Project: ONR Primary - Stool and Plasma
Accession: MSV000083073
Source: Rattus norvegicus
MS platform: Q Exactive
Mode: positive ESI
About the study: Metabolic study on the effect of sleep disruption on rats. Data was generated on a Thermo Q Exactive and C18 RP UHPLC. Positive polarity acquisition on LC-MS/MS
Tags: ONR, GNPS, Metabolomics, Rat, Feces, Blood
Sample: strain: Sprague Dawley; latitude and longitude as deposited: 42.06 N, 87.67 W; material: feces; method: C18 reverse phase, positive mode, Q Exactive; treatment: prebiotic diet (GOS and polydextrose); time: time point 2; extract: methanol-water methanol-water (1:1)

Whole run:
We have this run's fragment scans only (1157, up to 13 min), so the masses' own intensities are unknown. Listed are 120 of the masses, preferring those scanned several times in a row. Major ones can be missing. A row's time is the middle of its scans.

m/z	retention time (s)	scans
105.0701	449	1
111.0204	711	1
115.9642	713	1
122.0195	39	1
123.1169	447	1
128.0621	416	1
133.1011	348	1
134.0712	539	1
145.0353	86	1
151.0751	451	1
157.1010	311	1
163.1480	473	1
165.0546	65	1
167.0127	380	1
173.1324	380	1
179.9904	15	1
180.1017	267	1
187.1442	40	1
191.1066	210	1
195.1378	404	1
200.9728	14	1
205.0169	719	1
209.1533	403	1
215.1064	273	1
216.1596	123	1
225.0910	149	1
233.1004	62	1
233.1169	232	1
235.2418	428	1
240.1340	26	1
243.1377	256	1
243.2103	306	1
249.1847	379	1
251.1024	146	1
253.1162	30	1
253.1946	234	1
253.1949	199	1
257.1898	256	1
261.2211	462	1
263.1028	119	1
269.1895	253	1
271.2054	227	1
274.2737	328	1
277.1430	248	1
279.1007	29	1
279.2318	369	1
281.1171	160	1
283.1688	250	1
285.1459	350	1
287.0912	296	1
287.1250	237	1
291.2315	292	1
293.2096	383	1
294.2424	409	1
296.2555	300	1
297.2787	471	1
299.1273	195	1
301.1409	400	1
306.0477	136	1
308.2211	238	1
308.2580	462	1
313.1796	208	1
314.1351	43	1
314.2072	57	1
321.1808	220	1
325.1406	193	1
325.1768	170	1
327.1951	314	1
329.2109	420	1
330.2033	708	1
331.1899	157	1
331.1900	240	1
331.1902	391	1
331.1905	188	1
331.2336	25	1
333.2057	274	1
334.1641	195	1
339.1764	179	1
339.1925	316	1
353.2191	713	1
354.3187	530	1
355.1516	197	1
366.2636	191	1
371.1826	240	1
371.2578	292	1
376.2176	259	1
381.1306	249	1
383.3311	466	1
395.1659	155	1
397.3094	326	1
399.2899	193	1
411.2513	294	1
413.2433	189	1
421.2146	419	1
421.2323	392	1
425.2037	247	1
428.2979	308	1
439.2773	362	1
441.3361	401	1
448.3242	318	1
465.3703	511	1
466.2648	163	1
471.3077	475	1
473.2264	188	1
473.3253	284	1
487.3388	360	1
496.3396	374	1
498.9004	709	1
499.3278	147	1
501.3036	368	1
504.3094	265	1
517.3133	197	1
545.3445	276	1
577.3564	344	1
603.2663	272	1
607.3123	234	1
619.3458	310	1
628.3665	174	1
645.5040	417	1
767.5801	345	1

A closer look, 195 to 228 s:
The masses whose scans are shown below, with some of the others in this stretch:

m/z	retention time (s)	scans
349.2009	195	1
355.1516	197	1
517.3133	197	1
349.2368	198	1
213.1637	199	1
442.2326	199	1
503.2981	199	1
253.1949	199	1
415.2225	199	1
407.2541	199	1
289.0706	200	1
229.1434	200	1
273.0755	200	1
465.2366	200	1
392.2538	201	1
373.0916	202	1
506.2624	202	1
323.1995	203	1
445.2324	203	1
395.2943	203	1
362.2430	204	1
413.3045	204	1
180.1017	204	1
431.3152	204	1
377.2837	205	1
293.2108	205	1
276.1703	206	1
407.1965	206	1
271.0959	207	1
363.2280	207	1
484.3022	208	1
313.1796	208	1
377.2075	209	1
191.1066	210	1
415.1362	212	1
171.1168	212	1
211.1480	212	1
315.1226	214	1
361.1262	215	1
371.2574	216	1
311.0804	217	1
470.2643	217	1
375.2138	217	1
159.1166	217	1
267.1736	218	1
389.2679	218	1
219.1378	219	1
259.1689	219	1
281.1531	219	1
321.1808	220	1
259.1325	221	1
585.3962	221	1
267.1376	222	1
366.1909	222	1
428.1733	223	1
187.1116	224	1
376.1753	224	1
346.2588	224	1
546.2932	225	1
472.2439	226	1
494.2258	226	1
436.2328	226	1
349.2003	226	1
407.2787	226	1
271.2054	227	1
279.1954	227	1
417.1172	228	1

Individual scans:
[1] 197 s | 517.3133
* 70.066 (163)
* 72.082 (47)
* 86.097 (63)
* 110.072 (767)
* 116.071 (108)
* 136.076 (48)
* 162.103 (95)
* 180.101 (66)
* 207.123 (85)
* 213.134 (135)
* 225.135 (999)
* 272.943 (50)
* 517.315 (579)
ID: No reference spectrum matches. No formula scored well. By mass alone: 162.103 C9H12N3+, 116.071 C5H10NO2+, 110.072 C5H8N3+, 86.097 C5H12N+.

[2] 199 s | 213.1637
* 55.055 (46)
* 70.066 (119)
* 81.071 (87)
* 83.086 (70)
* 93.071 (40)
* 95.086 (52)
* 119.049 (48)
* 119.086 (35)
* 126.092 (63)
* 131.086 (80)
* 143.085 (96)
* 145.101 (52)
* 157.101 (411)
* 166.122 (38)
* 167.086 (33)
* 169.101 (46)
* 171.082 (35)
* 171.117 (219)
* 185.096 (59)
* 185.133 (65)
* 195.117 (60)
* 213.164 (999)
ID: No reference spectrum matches. No formula scored well. Mass differences fit C2H4 to 185.133, C3H6 to 171.117, C4H8 to 157.101, C5H8 to 145.101. By mass alone: 171.117 C13H15+, 169.101 C13H13+, 157.101 C12H13+, 145.101 C11H13+, 143.085 C11H11+, 131.086 C10H11+, 95.086 C7H11+.

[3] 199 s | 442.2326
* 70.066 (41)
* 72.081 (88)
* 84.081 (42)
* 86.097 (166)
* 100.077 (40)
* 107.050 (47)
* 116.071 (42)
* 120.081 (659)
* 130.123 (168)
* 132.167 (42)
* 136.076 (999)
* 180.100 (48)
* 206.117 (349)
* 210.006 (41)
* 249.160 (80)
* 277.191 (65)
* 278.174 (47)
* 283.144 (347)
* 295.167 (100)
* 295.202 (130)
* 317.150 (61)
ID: Likely formula C24H31N3O5 ([M+H]+, ion C24H32N3O5+). Estimated probability 0.95. Likely class: Carboxylic acids and derivatives.
Candidates for C24H31N3O5 [M+H]+, with the chance of each:
Tyr-Phe-Leu, CC(C)CC(NC(=O)C(Cc1ccccc1)NC(=O)C(N)Cc1ccc(O)cc1)C(=O)O (9%)
Phe-Tyr-Leu, CC(C)CC(NC(=O)C(Cc1ccc(O)cc1)NC(=O)C(N)Cc1ccccc1)C(=O)O (8%)
Phe-Tyr-Ile, CCC(C)C(NC(=O)C(Cc1ccc(O)cc1)NC(=O)C(N)Cc1ccccc1)C(=O)O (6%)
Tyr-Phe-Ile, CCC(C)C(NC(=O)C(Cc1ccccc1)NC(=O)C(N)Cc1ccc(O)cc1)C(=O)O (4%)
not listed (73%)
Peaks:
m/z 70.066 C4H8N+
m/z 72.081 C4H10N+
m/z 84.081 C5H10N+
m/z 86.097 C5H12N+
m/z 100.077 C5H10NO+
m/z 107.050 C7H7O+
m/z 116.071 C5H10NO2+
m/z 120.081 C8H10N+
m/z 130.123 C7H16NO+
m/z 136.076 C8H10NO+
m/z 206.117 C12H16NO2+
m/z 249.160 C14H21N2O2+ (loss of C10H11NO3)
m/z 277.191 C16H25N2O2+ (loss of C8H7NO3)
m/z 283.144 C17H19N2O2+ (loss of C7H13NO3)
m/z 295.202 C16H27N2O3+ (loss of C8H5NO2)
m/z 317.150 C17H21N2O4+ (loss of C7H11NO)

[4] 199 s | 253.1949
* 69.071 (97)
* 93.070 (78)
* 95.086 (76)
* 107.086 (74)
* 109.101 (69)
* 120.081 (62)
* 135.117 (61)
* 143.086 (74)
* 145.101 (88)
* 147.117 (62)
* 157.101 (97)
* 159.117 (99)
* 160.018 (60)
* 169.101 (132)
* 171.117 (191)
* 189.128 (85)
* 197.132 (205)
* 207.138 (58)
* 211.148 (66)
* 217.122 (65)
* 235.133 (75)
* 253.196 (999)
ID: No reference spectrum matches. No formula scored well. Mass differences fit C3H6 to 211.148, C4H8 to 197.132. By mass alone: 169.101 C13H13+, 159.117 C12H15+, 145.101 C11H13+, 143.086 C11H11+, 135.117 C10H15+, 109.101 C8H13+, 95.086 C7H11+, 93.070 C7H9+.

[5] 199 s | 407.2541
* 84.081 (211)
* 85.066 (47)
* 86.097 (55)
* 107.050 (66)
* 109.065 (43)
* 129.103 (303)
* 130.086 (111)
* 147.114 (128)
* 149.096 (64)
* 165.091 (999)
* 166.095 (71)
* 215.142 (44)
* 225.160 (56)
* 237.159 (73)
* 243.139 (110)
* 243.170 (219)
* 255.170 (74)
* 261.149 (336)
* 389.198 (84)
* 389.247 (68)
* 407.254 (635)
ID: Likely formula C22H34N2O5 ([M+H]+, ion C22H35N2O5+). Estimated probability 0.98.
Candidates for C22H34N2O5 [M+H]+, with the chance of each:
Cc1c(C)c2c(c(C)c1O)CCC(C)(CCC(=O)NC(CCCCN)C(=O)O)O2 (in silico) (17%)
Cc1c(C)c2c(c(C)c1O)CCC(C)(CCC(=O)NCCCCC(N)C(=O)O)O2 (in silico) (5%)
not listed (78%)
Peaks:
m/z 84.081 C5H10N+
m/z 85.066 C5H9O+
m/z 86.097 C5H12N+
m/z 107.050 C7H7O+
m/z 109.065 C7H9O+
m/z 129.103 C6H13N2O+
m/z 130.086 C6H12NO2+
m/z 147.114 C6H15N2O2+
m/z 149.096 C10H13O+
m/z 165.091 C10H13O2+
m/z 215.142 C15H19O+ (loss of C7H16N2O4)
m/z 225.160 C12H21N2O2+ (loss of C10H14O3)
m/z 243.139 C16H19O2+ (loss of C6H16N2O3)
m/z 243.170 C12H23N2O3+ (loss of C10H12O2)
m/z 255.170 C13H23N2O3+ (loss of C9H12O2)
m/z 261.149 C16H21O3+ (loss of C6H14N2O2)
m/z 407.254 C22H35N2O5+ (precursor)

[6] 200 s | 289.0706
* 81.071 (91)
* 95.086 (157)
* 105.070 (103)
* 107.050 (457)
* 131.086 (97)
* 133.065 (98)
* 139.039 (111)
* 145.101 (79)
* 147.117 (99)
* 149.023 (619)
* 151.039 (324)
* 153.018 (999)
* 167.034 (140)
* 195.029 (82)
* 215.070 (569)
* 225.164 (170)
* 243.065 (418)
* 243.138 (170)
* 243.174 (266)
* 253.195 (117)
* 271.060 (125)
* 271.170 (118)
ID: [M+H]+ of C15H12O6; best candidate, uncertain: Dihydrokaempferol, O=C1c2c(O)cc(O)cc2OC(c2ccc(O)cc2)C1O. Estimated probability 0.53.
Candidates for C15H12O6 [M+H]+, with the chance of each:
Dihydrokaempferol, O=C1c2c(O)cc(O)cc2OC(c2ccc(O)cc2)C1O (53%)
not listed (47%)
Peaks:
m/z 105.070 C8H9+ (loss of C7H4O6)
m/z 107.050 C7H7O+ (loss of C8H6O5)
m/z 133.065 C9H9O+ (loss of C6H4O5)
m/z 139.039 C7H7O3+ (loss of C8H6O3)
m/z 149.023 C8H5O3+ (loss of C7H8O3)
m/z 151.039 C8H7O3+ (loss of C7H6O3)
m/z 153.018 C7H5O4+ (loss of C8H8O2)
m/z 167.034 C8H7O4+ (loss of C7H6O2)
m/z 195.029 C9H7O5+ (loss of C6H6O)
m/z 215.070 C13H11O3+ (loss of C2H2O3)
m/z 243.065 C14H11O4+ (loss of CH2O2)
m/z 271.060 C15H11O5+ (loss of H2O)

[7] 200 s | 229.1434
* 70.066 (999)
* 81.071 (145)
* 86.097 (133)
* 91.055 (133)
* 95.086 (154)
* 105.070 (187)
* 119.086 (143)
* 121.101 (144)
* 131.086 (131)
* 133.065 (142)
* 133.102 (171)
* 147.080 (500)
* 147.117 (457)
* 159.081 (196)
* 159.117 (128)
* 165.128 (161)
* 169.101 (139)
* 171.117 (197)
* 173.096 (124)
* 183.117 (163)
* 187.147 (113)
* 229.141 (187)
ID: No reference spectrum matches. No formula scored well. Mass differences fit CH2O2 + H2O to 165.128. By mass alone: 165.128 C11H17O+, 121.101 C9H13+, 86.097 C5H12N+.

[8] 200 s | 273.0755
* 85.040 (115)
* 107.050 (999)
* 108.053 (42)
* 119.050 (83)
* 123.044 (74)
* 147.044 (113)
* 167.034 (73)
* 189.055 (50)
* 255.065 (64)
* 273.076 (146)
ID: Likely formula C15H12O5 ([M+H]+, ion C15H13O5+). Estimated probability 0.77.
Candidates for C15H12O5 [M+H]+, with the chance of each:
BIDD:ER0071, O=C1c2c(O)cc(O)cc2OCC1c1ccc(O)cc1 (15%)
O=C1c2c(O)cc(O)cc2OC1Cc1ccc(O)cc1 (in silico) (3%)
not listed (82%)
Peaks:
m/z 107.050 C7H7O+ (loss of C8H6O4)
m/z 119.050 C8H7O+ (loss of C7H6O4)
m/z 123.044 C7H7O2+ (loss of C8H6O3)
m/z 147.044 C9H7O2+ (loss of C6H6O3)
m/z 167.034 C8H7O4+ (loss of C7H6O)
m/z 189.055 C11H9O3+ (loss of C4H4O2)
m/z 255.065 C15H11O4+ (loss of H2O)
m/z 273.076 C15H13O5+ (precursor)

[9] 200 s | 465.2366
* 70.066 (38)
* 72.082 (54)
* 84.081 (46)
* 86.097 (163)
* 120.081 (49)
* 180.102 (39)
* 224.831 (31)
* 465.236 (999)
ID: Ion formula probably C25H34N2NaO5+. This ion alone may not settle the call. Estimated probability 0.72.
Peaks:
m/z 70.066 C4H8N+
m/z 72.082 C4H10N+
m/z 84.081 C5H10N+
m/z 86.097 C5H12N+
m/z 120.081 C8H10N+
m/z 180.102 C10H14NO2+
m/z 465.236 C25H34N2NaO5+ (precursor)

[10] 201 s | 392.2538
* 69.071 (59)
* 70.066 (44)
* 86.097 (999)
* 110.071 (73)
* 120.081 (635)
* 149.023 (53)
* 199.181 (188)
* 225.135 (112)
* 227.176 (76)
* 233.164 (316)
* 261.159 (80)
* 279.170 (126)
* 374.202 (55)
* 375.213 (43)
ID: [M+H]+ of C21H33N3O4; a weak lead is Leu-Leu-Phe, CC(C)CC(N)C(=O)NC(CC(C)C)C(=O)NC(Cc1ccccc1)C(=O)O or something close to it. Estimated probability 0.52. Likely class: Polypeptides.
Candidates for C21H33N3O4 [M+H]+, with the chance of each:
Leu-Leu-Phe, CC(C)CC(N)C(=O)NC(CC(C)C)C(=O)NC(Cc1ccccc1)C(=O)O (21%)
Ile-Leu-Phe, CCC(C)C(N)C(=O)NC(CC(C)C)C(=O)NC(Cc1ccccc1)C(=O)O (5%)
Leu-Ile-Phe, CCC(C)C(NC(=O)C(N)CC(C)C)C(=O)NC(Cc1ccccc1)C(=O)O (5%)
Ile-Ile-Phe, CCC(C)C(N)C(=O)NC(C(=O)NC(Cc1ccccc1)C(=O)O)C(C)CC (4%)
not listed (65%)
Peaks:
m/z 69.071 C5H9+
m/z 70.066 C4H8N+
m/z 86.097 C5H12N+
m/z 110.071 C5H8N3+
m/z 120.081 C8H10N+
m/z 149.023 C8H5O3+
m/z 199.181 C11H23N2O+ (loss of C10H11NO3)
m/z 227.176 C12H23N2O2+ (loss of C9H11NO2)
m/z 233.164 C14H21N2O+ (loss of C7H13NO3)
m/z 261.159 C15H21N2O2+ (loss of C6H13NO2)
m/z 279.170 C15H23N2O3+ (loss of C6H11NO)

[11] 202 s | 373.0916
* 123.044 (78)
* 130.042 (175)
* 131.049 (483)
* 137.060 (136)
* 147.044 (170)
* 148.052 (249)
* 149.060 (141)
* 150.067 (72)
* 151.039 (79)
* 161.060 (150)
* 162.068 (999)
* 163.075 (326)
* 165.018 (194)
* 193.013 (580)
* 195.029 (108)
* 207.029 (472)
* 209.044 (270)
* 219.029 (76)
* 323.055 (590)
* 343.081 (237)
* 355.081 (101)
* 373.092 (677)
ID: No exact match. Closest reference: Cleomiscosin A, COc1cc(C2Oc3c(OC)cc4ccc(=O)oc4c3OC2CO)ccc1O ([M+H]+ 387.1074), shifted by -14.0157 (-CH2). Likely C19H16O8, observed as [M+H]+. Treat the relationship as a lead only.
Peaks:
m/z 123.044 C7H7O2+
m/z 130.042 C9H6O+•
m/z 131.049 C9H7O+
m/z 137.060 C8H9O2+
m/z 147.044 C9H7O2+
m/z 148.052 C9H8O2+•
m/z 149.060 C9H9O2+
m/z 151.039 C8H7O3+
m/z 161.060 C10H9O2+
m/z 162.068 C10H10O2+•
m/z 163.075 C10H11O2+
m/z 165.018 C8H5O4+
m/z 193.013 C9H5O5+ (loss of C10H12O3)
m/z 195.029 C9H7O5+ (loss of C10H10O3)
m/z 207.029 C10H7O5+ (loss of C9H10O3)
m/z 323.055 C18H11O6+
m/z 343.081 C18H15O7+ (loss of CH2O)
m/z 355.081 C19H15O7+ (loss of H2O)
m/z 373.092 C19H17O8+ (precursor)

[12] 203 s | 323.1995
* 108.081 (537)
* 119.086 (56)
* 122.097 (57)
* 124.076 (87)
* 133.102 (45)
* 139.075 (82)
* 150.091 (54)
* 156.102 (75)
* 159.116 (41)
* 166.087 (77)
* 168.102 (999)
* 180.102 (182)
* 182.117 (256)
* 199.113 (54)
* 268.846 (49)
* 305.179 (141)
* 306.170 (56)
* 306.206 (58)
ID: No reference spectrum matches. No formula scored well. By mass alone: 122.097 C8H12N+, 119.086 C9H11+, 108.081 C7H10N+.

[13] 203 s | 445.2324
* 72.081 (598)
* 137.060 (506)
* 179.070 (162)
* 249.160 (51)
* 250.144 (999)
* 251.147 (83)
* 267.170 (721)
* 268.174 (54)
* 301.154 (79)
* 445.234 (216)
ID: [M+H]+ of C24H32N2O6; best candidate, uncertain: JBIR-94, COc1cc(CCC(=O)NCCCCNC(=O)CCc2ccc(O)c(OC)c2)ccc1O. Estimated probability 0.70. Likely class: Phenols.
Candidates for C24H32N2O6 [M+H]+, with the chance of each:
JBIR-94, COc1cc(CCC(=O)NCCCCNC(=O)CCc2ccc(O)c(OC)c2)ccc1O (70%)
not listed (30%)
Peaks:
m/z 72.081 C4H10N+
m/z 137.060 C8H9O2+
m/z 179.070 C10H11O3+
m/z 249.160 C14H21N2O2+ (loss of C10H12O4)
m/z 250.144 C14H20NO3+ (loss of C10H13NO3)
m/z 267.170 C14H23N2O3+ (loss of C10H10O3)
m/z 301.154 C17H21N2O3+ (loss of C7H12O3)
m/z 445.234 C24H33N2O6+ (precursor)

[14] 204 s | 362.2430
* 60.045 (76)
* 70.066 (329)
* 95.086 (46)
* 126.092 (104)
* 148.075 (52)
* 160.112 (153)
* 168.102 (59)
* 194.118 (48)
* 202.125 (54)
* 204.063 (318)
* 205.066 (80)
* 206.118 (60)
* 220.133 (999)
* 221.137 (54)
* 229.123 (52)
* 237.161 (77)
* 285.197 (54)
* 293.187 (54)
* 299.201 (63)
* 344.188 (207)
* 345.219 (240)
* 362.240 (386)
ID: Ion formula probably C20H32N3O3+. Estimated probability 0.76.
Peaks:
m/z 60.045 C2H6NO+
m/z 70.066 C4H8N+
m/z 95.086 C7H11+
m/z 126.092 C7H12NO+
m/z 160.112 C11H14N+
m/z 168.102 C9H14NO2+ (loss of C11H18N2O)
m/z 194.118 C11H16NO2+ (loss of C9H16N2O)
m/z 206.118 C12H16NO2+ (loss of C8H16N2O)
m/z 220.133 C13H18NO2+ (loss of C7H14N2O)
m/z 229.123 C15H17O2+ (loss of C5H15N3O)
m/z 237.161 C13H21N2O2+ (loss of C7H11NO)
m/z 285.197 C18H25N2O+ (loss of C2H7NO2)
m/z 293.187 C16H25N2O3+ (loss of C4H7N)
m/z 345.219 C20H29N2O3+ (loss of NH3)

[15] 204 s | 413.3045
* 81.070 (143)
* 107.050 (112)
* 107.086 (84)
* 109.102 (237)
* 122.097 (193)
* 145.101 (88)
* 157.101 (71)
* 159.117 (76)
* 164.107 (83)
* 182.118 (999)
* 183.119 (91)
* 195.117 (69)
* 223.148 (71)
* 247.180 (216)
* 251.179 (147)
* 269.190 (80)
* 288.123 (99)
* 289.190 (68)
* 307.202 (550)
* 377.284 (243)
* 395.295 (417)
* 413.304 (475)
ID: Likely formula C27H44O5 ([M+H-2H2O]+, ion C27H41O3+). Much of the strong signal is not assigned to this ion.

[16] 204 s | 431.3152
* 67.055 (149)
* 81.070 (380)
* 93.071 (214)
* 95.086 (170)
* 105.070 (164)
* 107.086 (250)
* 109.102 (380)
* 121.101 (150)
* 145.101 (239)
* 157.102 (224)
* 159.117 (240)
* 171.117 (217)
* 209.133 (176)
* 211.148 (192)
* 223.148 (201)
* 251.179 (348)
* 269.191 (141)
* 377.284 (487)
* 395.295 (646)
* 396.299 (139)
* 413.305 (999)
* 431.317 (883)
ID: Elutes with scan 15, and the two masses fit one molecule, C27H44O5, as [M+H-2H2O]+ there and [M+H-H2O]+ here. Without that clue: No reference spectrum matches. No formula scored well. Mass differences fit H2O to 413.305, 2 H2O to 395.295, 3 H2O to 377.284. By mass alone: 159.117 C12H15+, 157.102 C12H13+, 145.101 C11H13+, 121.101 C9H13+, 109.102 C8H13+, 107.086 C8H11+, 105.070 C8H9+, 95.086 C7H11+, 81.070 C6H9+.

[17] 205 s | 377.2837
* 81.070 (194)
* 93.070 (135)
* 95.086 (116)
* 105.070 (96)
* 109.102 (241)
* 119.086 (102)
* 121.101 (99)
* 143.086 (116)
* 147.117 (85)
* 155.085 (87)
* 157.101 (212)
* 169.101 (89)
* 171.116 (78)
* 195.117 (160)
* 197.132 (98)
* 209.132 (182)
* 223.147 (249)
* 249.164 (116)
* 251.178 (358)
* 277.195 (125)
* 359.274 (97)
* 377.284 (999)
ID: Likely formula C27H40O3 ([M+H-2H2O]+, ion C27H37O+). Estimated probability 0.71. Likely class: Steroids and steroid derivatives.
Candidates for C27H40O3 [M+H-2H2O]+, with the chance of each:
Calcipotriol, C=C1C(=CC=C2CCCC3(C)C2CCC3C(C)C=CC(O)C2CC2)CC(O)CC1O (37%)
CC(C=CC(O)C1CC1)C1CCC2C3=CC=C4CC(O)CC(O)C4(C)C3CCC21C (16%)
not listed (47%)
Peaks:
m/z 81.070 C6H9+
m/z 93.070 C7H9+
m/z 95.086 C7H11+
m/z 105.070 C8H9+
m/z 109.102 C8H13+
m/z 119.086 C9H11+
m/z 121.101 C9H13+
m/z 143.086 C11H11+
m/z 147.117 C11H15+
m/z 155.085 C12H11+
m/z 157.101 C12H13+
m/z 169.101 C13H13+
m/z 171.116 C13H15+
m/z 195.117 C15H15+ (loss of C12H22O)
m/z 209.132 C16H17+ (loss of C11H20O)
m/z 249.164 C19H21+ (loss of C8H16O)
m/z 277.195 C21H25+ (loss of C6H12O)
m/z 359.274 C27H35+ (loss of H2O)
m/z 377.284 C27H37O+ (precursor)

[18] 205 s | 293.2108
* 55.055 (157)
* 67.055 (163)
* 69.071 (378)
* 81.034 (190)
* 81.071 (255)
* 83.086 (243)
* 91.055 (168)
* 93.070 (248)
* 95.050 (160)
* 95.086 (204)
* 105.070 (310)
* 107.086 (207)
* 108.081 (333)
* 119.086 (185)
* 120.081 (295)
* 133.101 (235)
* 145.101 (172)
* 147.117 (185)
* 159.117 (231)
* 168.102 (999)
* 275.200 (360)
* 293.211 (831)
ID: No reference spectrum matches. No formula scored well. Mass differences fit H2O to 275.200. By mass alone: 159.117 C12H15+, 147.117 C11H15+, 145.101 C11H13+, 133.101 C10H13+, 119.086 C9H11+, 107.086 C8H11+, 105.070 C8H9+, 95.086 C7H11+, 95.050 C6H7O+, 93.070 C7H9+, 91.055 C7H7+.

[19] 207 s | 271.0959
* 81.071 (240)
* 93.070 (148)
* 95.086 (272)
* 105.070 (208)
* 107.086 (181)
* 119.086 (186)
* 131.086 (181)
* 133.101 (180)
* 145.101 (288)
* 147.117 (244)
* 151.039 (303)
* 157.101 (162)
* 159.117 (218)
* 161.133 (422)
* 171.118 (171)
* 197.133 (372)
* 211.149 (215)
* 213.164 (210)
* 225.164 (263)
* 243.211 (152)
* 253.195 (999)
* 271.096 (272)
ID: Ion formula probably C16H15O4+. This scan alone may not settle the call.

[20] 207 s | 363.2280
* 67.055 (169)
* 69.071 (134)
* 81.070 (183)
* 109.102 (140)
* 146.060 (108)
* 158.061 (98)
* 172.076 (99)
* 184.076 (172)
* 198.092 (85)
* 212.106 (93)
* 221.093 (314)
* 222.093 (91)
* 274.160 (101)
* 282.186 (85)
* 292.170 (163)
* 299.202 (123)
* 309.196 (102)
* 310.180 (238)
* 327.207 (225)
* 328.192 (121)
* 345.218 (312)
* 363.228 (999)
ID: Likely metal adduct ion. Estimated probability 0.68.

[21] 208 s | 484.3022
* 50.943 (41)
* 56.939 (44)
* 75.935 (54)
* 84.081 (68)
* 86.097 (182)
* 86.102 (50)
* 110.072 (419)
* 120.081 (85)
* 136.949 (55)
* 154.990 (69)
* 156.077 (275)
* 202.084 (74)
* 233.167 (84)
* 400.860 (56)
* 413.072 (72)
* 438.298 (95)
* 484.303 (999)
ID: Likely formula C24H41N3O7 ([M+H]+, ion C24H42N3O7+). Estimated probability 0.77. Likely class: Carboxylic acids and derivatives. This scan alone may not settle the call.
Peaks:
m/z 84.081 C5H10N+
m/z 86.097 C5H12N+
m/z 110.072 C5H8N3+
m/z 120.081 C8H10N+
m/z 156.077 C6H10N3O2+
m/z 438.298 C23H40N3O5+ (loss of CH2O2)
m/z 484.303 C24H42N3O7+ (precursor)

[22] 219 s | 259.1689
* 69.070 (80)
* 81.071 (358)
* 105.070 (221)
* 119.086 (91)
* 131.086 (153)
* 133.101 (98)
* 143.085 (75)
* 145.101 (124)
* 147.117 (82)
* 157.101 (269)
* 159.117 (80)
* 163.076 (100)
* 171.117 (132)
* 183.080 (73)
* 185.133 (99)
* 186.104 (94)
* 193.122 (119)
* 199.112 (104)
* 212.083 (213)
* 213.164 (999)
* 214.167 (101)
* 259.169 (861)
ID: Likely formula C17H22O2 ([M+H]+, ion C17H23O2+). Estimated probability 0.71.
Candidates for C17H22O2 [M+H]+, with the chance of each:
C=C1CCC2C(OC(=O)C23CC3C)C2C(=C)CCC12 (13%)
C=C1CCC2C(=CCC)C(=O)OC2C2C(=C)CCC12 (4%)
not listed (83%)
Peaks:
m/z 69.070 C5H9+ (loss of C12H14O2)
m/z 81.071 C6H9+ (loss of C11H14O2)
m/z 105.070 C8H9+ (loss of C9H14O2)
m/z 119.086 C9H11+ (loss of C8H12O2)
m/z 131.086 C10H11+ (loss of C7H12O2)
m/z 133.101 C10H13+ (loss of C7H10O2)
m/z 143.085 C11H11+ (loss of C6H12O2)
m/z 145.101 C11H13+ (loss of C6H10O2)
m/z 147.117 C11H15+ (loss of C6H8O2)
m/z 157.101 C12H13+ (loss of C5H10O2)
m/z 159.117 C12H15+ (loss of C5H8O2)
m/z 163.076 C10H11O2+ (loss of C7H12)
m/z 171.117 C13H15+ (loss of C4H8O2)
m/z 185.133 C14H17+ (loss of C3H6O2)
m/z 193.122 C12H17O2+ (loss of C5H6)
m/z 199.112 C14H15O+ (loss of C3H8O)
m/z 213.164 C16H21+ (loss of CH2O2)
m/z 259.169 C17H23O2+ (precursor)

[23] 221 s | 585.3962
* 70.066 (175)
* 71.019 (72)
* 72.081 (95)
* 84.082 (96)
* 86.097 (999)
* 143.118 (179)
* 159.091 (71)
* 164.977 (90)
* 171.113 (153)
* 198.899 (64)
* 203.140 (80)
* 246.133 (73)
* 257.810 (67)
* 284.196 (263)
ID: Ion formula C28H53N6O7+; adduct and structure open. Estimated probability 0.99.
Peaks:
m/z 70.066 C4H8N+
m/z 72.081 C4H10N+
m/z 84.082 C5H10N+
m/z 86.097 C5H12N+
m/z 143.118 C7H15N2O+
m/z 159.091 C10H11N2+
m/z 164.977 C2HN2O7+
m/z 171.113 C8H15N2O2+
m/z 203.140 C9H19N2O3+
m/z 246.133 C11H20NO5+
m/z 284.196 C14H26N3O3+

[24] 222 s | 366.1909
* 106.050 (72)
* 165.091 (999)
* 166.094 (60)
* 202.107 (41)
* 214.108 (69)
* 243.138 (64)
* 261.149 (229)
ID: Ion formula C19H28NO6+; adduct and structure open. Estimated probability 0.98.
Peaks:
m/z 106.050 C3H8NO3+
m/z 165.091 C10H13O2+
m/z 202.107 C9H16NO4+ (loss of C10H12O2)
m/z 214.108 C10H16NO4+ (loss of C9H12O2)
m/z 243.138 C16H19O2+ (loss of C3H9NO4)
m/z 261.149 C16H21O3+ (loss of C3H7NO3)

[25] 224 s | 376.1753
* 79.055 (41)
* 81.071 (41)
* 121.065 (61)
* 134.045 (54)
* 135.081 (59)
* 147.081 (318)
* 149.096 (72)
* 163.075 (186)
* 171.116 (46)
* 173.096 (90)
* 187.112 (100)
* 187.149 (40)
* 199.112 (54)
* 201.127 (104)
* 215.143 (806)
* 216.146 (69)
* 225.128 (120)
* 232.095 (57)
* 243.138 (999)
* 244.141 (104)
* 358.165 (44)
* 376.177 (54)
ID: Ion formula C20H26NO6+; adduct and structure open. Estimated probability 0.96.
Peaks:
m/z 79.055 C6H7+
m/z 81.071 C6H9+
m/z 121.065 C8H9O+
m/z 134.045 C4H8NO4+
m/z 135.081 C9H11O+
m/z 147.081 C10H11O+
m/z 149.096 C10H13O+
m/z 163.075 C10H11O2+
m/z 171.116 C13H15+
m/z 173.096 C12H13O+
m/z 187.112 C13H15O+ (loss of C7H11NO5)
m/z 187.149 C14H19+ (loss of C6H7NO6)
m/z 199.112 C14H15O+ (loss of C6H11NO5)
m/z 201.127 C14H17O+ (loss of C6H9NO5)
m/z 215.143 C15H19O+ (loss of C5H7NO5)
m/z 225.128 C16H17O+ (loss of C4H9NO5)
m/z 243.138 C16H19O2+ (loss of C4H7NO4)
m/z 358.165 C20H24NO5+ (loss of H2O)
m/z 376.177 C20H26NO6+ (precursor)

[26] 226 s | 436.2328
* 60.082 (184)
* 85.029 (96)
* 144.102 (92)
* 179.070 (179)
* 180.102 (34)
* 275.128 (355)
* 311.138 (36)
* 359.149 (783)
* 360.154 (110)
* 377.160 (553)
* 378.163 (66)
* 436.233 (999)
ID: Likely formula C23H33NO7 ([M+H]+, ion C23H34NO7+). Estimated probability 0.76.
Peaks:
m/z 60.082 C3H10N+
m/z 85.029 C4H5O2+
m/z 144.102 C7H14NO2+
m/z 179.070 C10H11O3+
m/z 180.102 C10H14NO2+
m/z 275.128 C16H19O4+ (loss of C7H15NO3)
m/z 359.149 C20H23O6+
m/z 377.160 C20H25O7+ (loss of C3H9N)
m/z 436.233 C23H34NO7+ (precursor)

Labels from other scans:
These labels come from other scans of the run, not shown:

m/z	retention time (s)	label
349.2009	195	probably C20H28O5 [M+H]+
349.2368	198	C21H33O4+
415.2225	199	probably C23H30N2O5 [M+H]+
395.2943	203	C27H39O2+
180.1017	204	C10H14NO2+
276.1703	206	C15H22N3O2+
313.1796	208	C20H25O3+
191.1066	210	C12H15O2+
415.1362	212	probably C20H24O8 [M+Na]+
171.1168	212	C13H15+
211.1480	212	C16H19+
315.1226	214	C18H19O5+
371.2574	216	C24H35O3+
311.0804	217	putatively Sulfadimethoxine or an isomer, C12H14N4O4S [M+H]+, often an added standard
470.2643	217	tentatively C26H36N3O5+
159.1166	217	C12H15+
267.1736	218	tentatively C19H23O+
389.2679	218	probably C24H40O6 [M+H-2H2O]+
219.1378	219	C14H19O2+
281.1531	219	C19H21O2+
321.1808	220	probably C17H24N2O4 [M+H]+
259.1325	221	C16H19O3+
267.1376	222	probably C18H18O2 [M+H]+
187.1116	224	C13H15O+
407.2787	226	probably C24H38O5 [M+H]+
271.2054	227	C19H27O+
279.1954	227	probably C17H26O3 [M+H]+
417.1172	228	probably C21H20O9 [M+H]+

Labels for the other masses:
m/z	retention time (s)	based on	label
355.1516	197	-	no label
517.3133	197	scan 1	no label
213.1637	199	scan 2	no label
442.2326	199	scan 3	probably C24H31N3O5 [M+H]+
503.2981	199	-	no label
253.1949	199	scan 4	no label
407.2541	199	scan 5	probably C22H34N2O5 [M+H]+
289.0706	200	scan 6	tentatively Dihydrokaempferol, C15H12O6 [M+H]+
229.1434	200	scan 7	no label
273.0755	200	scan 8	probably C15H12O5 [M+H]+
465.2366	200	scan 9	tentatively C25H34N2NaO5+
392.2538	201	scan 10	tentatively Leu-Leu-Phe or an isomer, C21H33N3O4 [M+H]+
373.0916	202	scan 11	probably C19H16O8 [M+H]+
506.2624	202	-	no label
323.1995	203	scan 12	no label
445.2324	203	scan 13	tentatively JBIR-94, C24H32N2O6 [M+H]+
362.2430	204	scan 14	tentatively C20H32N3O3+
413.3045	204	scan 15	probably C27H44O5 [M+H-2H2O]+ (the spectrum may be mixed)
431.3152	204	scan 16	no label
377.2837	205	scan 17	probably C27H40O3 [M+H-2H2O]+
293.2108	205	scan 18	no label
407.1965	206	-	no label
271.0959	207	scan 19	tentatively C16H15O4+
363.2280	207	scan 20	probably a metal adduct ion
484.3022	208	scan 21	probably C24H41N3O7 [M+H]+
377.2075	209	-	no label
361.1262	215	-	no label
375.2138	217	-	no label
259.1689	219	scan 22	probably C17H22O2 [M+H]+
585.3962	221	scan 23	C28H53N6O7+
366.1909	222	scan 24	C19H28NO6+
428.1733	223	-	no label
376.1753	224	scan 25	C20H26NO6+
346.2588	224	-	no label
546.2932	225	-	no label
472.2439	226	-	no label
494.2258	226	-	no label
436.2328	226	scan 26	probably C23H33NO7 [M+H]+
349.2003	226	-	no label